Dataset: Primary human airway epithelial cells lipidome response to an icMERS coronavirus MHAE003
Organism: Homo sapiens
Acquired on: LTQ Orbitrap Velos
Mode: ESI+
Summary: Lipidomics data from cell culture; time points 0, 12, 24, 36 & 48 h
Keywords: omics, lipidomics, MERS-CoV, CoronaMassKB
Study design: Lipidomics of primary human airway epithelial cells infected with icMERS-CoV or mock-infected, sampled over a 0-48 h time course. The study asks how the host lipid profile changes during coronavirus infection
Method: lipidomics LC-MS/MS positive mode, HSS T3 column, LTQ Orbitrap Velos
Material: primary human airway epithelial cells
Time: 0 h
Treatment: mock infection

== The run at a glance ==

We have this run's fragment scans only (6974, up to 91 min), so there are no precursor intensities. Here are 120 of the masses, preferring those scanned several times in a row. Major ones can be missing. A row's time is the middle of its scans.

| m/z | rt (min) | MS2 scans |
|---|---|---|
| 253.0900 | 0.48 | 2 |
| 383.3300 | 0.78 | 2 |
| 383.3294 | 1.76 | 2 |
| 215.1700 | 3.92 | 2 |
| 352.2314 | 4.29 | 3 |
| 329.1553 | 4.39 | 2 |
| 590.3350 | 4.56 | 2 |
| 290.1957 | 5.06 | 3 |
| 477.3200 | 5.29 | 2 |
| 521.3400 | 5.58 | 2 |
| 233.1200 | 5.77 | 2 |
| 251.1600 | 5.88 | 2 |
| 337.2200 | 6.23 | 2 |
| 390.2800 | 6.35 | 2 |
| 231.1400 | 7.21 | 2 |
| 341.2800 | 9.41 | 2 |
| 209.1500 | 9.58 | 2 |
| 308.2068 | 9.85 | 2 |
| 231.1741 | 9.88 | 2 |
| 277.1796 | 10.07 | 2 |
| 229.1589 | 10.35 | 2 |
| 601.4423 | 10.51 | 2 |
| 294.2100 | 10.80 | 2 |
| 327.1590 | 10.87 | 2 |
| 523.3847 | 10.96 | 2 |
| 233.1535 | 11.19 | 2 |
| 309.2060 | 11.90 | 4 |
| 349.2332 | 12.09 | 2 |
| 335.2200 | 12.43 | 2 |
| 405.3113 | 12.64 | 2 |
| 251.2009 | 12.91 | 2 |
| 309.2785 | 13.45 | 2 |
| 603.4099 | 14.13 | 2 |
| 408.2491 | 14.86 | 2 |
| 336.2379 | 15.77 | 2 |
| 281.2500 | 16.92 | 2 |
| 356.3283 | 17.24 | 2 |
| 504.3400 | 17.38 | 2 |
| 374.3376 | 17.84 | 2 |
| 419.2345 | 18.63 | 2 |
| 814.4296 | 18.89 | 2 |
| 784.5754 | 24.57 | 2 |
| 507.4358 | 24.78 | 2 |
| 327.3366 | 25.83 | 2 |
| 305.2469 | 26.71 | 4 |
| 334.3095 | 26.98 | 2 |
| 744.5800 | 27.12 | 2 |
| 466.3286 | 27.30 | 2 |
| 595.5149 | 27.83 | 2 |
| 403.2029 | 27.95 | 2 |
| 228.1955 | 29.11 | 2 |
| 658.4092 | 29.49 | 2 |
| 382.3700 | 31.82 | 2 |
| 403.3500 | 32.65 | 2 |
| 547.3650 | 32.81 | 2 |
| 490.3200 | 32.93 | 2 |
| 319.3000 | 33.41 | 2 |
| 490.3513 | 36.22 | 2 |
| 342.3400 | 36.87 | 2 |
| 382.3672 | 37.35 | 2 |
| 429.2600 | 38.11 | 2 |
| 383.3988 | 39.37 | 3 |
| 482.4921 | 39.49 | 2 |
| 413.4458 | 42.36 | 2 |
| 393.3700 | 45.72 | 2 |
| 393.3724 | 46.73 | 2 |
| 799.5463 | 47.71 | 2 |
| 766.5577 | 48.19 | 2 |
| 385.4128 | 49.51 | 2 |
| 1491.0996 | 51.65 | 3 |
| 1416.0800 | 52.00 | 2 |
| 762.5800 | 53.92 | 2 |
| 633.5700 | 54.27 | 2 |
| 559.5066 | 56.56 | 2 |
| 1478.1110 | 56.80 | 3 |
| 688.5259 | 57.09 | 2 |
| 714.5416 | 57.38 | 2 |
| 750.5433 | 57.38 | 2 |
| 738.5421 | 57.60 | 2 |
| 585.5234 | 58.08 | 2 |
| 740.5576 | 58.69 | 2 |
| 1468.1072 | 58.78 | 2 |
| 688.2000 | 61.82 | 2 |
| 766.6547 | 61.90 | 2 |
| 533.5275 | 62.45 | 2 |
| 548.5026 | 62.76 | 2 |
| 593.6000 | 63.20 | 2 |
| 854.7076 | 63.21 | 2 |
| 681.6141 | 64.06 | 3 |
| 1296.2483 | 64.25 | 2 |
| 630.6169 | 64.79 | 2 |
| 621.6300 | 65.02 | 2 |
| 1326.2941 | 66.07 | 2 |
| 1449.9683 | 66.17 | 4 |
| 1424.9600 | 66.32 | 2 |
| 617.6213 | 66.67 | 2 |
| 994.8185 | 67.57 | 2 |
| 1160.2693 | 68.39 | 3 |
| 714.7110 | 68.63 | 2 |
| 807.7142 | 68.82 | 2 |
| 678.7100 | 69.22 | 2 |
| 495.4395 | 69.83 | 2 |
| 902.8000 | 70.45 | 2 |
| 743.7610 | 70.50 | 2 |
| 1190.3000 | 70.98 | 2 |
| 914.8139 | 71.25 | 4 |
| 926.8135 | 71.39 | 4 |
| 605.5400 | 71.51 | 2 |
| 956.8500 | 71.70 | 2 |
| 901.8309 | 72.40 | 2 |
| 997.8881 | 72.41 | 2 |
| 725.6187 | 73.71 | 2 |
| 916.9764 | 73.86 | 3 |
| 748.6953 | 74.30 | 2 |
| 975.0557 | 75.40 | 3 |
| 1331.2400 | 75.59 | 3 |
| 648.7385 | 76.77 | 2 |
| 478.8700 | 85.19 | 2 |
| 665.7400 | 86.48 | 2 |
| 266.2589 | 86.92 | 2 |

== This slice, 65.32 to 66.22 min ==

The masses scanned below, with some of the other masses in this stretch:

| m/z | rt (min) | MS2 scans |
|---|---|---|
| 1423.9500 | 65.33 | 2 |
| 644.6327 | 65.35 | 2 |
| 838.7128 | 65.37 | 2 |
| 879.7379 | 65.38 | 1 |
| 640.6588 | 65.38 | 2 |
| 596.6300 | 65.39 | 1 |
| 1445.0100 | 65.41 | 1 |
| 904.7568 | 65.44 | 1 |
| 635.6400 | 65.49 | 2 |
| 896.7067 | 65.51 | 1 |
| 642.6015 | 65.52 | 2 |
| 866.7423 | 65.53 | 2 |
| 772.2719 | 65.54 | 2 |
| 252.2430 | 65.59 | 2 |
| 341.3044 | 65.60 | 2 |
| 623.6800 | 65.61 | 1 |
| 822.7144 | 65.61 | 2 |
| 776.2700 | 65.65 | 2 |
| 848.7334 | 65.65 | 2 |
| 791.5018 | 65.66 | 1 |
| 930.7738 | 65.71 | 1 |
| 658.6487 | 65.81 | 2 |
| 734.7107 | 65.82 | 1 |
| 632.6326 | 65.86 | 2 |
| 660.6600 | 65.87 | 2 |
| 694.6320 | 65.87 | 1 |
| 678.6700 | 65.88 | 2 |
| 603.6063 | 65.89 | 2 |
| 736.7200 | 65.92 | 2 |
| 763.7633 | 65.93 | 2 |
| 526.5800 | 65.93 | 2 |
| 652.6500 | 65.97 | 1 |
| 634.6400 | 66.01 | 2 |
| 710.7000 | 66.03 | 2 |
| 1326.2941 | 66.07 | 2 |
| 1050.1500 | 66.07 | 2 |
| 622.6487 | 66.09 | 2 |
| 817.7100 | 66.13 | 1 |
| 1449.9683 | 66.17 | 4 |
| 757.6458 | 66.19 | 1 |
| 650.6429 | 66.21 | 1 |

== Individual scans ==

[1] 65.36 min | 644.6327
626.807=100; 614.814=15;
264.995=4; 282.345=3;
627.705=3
The ion is C43H82NO2+. This scan alone may not settle the call. Much of the strong signal is not assigned to this ion.

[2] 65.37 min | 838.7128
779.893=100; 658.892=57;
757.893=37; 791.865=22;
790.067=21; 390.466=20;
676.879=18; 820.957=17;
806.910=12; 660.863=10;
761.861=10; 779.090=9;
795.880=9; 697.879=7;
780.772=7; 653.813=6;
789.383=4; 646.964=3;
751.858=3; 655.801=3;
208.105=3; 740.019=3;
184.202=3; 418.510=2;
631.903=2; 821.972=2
The ion is C50H96NO8+. This scan alone may not settle the call. Much of the strong signal is not assigned to this ion.

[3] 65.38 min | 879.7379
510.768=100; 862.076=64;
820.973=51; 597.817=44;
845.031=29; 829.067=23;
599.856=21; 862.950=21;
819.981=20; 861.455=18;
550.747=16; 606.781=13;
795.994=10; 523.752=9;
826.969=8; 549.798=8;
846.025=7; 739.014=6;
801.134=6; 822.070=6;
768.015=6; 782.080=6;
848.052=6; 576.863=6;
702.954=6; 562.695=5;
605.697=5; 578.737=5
Tentative composition C52H99N2O8+. Another ion of the same compound would help confirm this. Much of the strong signal is not assigned to this ion.

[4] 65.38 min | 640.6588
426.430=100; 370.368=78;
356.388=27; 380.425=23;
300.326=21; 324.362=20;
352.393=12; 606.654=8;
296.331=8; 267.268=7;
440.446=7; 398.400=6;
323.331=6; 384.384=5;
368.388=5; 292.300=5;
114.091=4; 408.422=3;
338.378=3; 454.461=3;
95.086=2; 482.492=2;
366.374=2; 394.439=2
Tentative composition C41H86NO3+. Estimated probability 0.81.
Peak assignments: 267.268 C18H35O+; 292.300 C20H38N+; 296.331 C20H42N+; 300.326 C19H42NO+; 323.331 C22H43O+; 324.362 C22H46N+; 352.393 C24H50N+; 356.388 C23H50NO+; 368.388 C24H50NO+; 370.368 C23H48NO2+; 380.425 C26H54N+; 384.384 C24H50NO2+; 398.400 C25H52NO2+; 426.430 C27H56NO2+; 440.446 C28H58NO2+

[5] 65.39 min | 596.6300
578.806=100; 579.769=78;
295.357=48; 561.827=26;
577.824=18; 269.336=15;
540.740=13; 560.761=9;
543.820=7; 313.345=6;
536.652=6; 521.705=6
Reads as inorganic or metal-containing ion. Estimated probability 0.65.

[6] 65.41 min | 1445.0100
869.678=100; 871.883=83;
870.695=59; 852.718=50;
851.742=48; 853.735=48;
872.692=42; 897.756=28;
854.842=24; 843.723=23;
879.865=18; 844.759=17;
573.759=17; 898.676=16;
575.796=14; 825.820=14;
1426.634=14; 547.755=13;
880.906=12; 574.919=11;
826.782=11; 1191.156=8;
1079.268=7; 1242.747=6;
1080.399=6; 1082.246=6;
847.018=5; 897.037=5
Tentative composition C79H148NO17P2+. This scan alone may not settle the call. Much of the strong signal is not assigned to this ion.

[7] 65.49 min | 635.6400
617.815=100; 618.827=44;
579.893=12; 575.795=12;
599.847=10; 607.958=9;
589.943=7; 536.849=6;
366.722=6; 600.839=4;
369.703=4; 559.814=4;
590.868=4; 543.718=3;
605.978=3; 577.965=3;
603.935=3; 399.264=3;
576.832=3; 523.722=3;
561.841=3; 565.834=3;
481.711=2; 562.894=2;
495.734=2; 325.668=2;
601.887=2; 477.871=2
Reads as inorganic or metal-containing ion. Estimated probability 0.65.

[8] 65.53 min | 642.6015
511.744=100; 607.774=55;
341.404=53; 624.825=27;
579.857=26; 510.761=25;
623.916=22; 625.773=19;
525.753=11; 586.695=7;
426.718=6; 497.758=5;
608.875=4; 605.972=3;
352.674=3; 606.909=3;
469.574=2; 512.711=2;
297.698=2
Tentative composition C39H80NO5+. Much of the strong signal is not assigned to this ion.

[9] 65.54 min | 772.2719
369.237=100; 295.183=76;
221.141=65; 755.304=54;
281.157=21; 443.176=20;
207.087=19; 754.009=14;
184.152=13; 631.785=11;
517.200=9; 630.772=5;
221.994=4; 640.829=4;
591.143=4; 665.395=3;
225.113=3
Reads as siloxane background ion. This scan alone may not settle the call. Estimated probability 0.93.

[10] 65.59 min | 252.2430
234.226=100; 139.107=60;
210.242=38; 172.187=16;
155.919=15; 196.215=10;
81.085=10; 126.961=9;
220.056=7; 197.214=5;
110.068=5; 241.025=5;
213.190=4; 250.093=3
The ion is C15H30N3+. This scan alone may not settle the call. Much of the strong signal is not assigned to this ion.

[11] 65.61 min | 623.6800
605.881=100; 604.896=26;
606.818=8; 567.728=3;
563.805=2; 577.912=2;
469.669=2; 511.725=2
Reads as inorganic or metal-containing ion. Estimated probability 0.65.

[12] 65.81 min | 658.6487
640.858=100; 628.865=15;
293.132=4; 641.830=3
The ion is C44H84NO2+. This scan alone may not settle the call. Much of the strong signal is not assigned to this ion.

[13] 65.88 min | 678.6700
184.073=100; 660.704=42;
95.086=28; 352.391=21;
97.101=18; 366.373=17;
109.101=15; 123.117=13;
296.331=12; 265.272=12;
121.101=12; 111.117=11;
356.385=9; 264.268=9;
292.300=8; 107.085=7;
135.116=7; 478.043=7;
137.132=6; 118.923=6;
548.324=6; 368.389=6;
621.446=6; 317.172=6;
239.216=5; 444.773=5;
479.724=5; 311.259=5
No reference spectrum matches. Formula: undetermined. Fragments with one fitting formula: 137.132 C10H17+, 123.117 C9H15+, 121.101 C9H13+, 111.117 C8H15+, 109.101 C8H13+, 107.085 C8H11+, 97.101 C7H13+, 95.086 C7H11+.

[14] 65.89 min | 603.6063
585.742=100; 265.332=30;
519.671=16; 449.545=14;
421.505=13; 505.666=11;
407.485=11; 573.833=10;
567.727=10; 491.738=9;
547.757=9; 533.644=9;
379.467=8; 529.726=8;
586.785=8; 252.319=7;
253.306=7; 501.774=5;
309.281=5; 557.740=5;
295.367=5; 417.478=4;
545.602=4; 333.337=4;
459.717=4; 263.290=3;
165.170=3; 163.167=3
Reads as inorganic or metal-containing ion. Estimated probability 0.65.

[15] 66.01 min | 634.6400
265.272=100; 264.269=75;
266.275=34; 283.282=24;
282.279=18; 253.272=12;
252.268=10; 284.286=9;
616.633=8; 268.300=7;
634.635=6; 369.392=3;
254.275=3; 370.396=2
Tentative composition C42H82NO2+. The selected precursor is its M+2 isotope peak.

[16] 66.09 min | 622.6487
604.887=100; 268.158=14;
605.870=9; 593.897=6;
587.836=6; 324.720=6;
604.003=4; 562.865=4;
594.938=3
Tentative composition C41H84NO2+. This scan alone may not settle the call.

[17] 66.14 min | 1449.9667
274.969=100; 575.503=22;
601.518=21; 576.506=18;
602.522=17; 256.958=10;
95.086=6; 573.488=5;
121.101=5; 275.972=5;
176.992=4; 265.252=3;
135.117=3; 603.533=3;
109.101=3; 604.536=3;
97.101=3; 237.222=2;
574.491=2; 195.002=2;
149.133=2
Tentative composition C79H144NaO17P2+. Estimated probability 0.64.
Peak assignments: 95.086 C7H11+; 121.101 C9H13+; 256.958 C3H8NaO8P2+; 274.969 C3H10NaO9P2+

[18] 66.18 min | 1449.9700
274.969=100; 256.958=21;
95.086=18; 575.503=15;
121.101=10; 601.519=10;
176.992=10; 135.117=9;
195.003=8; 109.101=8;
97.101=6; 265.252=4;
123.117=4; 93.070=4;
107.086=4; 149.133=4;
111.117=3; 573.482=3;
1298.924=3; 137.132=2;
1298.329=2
Tentative composition C79H144NaO17P2+. Estimated probability 0.64.
Peak assignments: 95.086 C7H11+; 97.101 C7H13+; 109.101 C8H13+; 121.101 C9H13+; 135.117 C10H15+; 176.992 C3H7NaO5P+; 195.003 C3H9NaO6P+; 256.958 C3H8NaO8P2+; 265.252 C18H33O+; 274.969 C3H10NaO9P2+

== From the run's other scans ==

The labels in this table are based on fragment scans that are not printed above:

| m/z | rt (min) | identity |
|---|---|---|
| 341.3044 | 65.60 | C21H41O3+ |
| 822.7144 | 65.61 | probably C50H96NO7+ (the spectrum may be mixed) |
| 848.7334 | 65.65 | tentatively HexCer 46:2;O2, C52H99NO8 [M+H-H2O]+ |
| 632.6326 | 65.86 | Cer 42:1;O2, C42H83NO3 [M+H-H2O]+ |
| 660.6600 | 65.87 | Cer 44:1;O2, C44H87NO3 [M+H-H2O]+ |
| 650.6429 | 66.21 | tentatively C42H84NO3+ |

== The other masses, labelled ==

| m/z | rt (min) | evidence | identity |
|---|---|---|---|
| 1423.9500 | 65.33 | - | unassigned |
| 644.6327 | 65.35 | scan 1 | probably C43H82NO2+ (the spectrum may be mixed) |
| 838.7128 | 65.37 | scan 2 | probably C50H96NO8+ (the spectrum may be mixed) |
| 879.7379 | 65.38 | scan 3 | tentatively C52H99N2O8+ (the spectrum may be mixed) |
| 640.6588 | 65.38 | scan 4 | tentatively C41H86NO3+ |
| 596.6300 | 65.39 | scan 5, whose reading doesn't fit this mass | unassigned |
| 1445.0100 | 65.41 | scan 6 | tentatively C79H148NO17P2+ (the spectrum may be mixed) |
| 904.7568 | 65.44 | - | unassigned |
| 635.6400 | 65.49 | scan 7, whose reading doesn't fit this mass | unassigned |
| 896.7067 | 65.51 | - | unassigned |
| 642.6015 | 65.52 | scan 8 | tentatively C39H80NO5+ (the spectrum may be mixed) |
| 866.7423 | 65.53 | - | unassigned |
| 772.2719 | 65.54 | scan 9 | probably a siloxane background ion |
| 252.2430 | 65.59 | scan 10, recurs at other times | probably C15H30N3+ (the spectrum may be mixed) (perhaps background, or a peak's tail) |
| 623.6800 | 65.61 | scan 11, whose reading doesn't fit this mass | unassigned |
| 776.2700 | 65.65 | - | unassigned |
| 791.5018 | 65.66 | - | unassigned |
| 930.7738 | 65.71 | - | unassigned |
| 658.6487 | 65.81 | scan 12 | probably C44H84NO2+ (the spectrum may be mixed) |
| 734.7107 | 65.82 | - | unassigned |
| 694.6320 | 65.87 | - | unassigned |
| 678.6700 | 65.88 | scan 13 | unassigned |
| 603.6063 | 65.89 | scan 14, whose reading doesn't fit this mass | unassigned |
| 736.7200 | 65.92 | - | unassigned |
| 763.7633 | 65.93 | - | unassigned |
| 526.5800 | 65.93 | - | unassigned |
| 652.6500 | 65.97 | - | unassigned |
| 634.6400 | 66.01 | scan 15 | perhaps an isotope peak of C42H82NO2+ |
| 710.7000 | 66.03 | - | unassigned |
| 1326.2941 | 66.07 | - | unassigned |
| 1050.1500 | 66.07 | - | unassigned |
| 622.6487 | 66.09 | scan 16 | tentatively C41H84NO2+ |
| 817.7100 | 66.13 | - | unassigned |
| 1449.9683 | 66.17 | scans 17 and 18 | tentatively C79H144NaO17P2+ |
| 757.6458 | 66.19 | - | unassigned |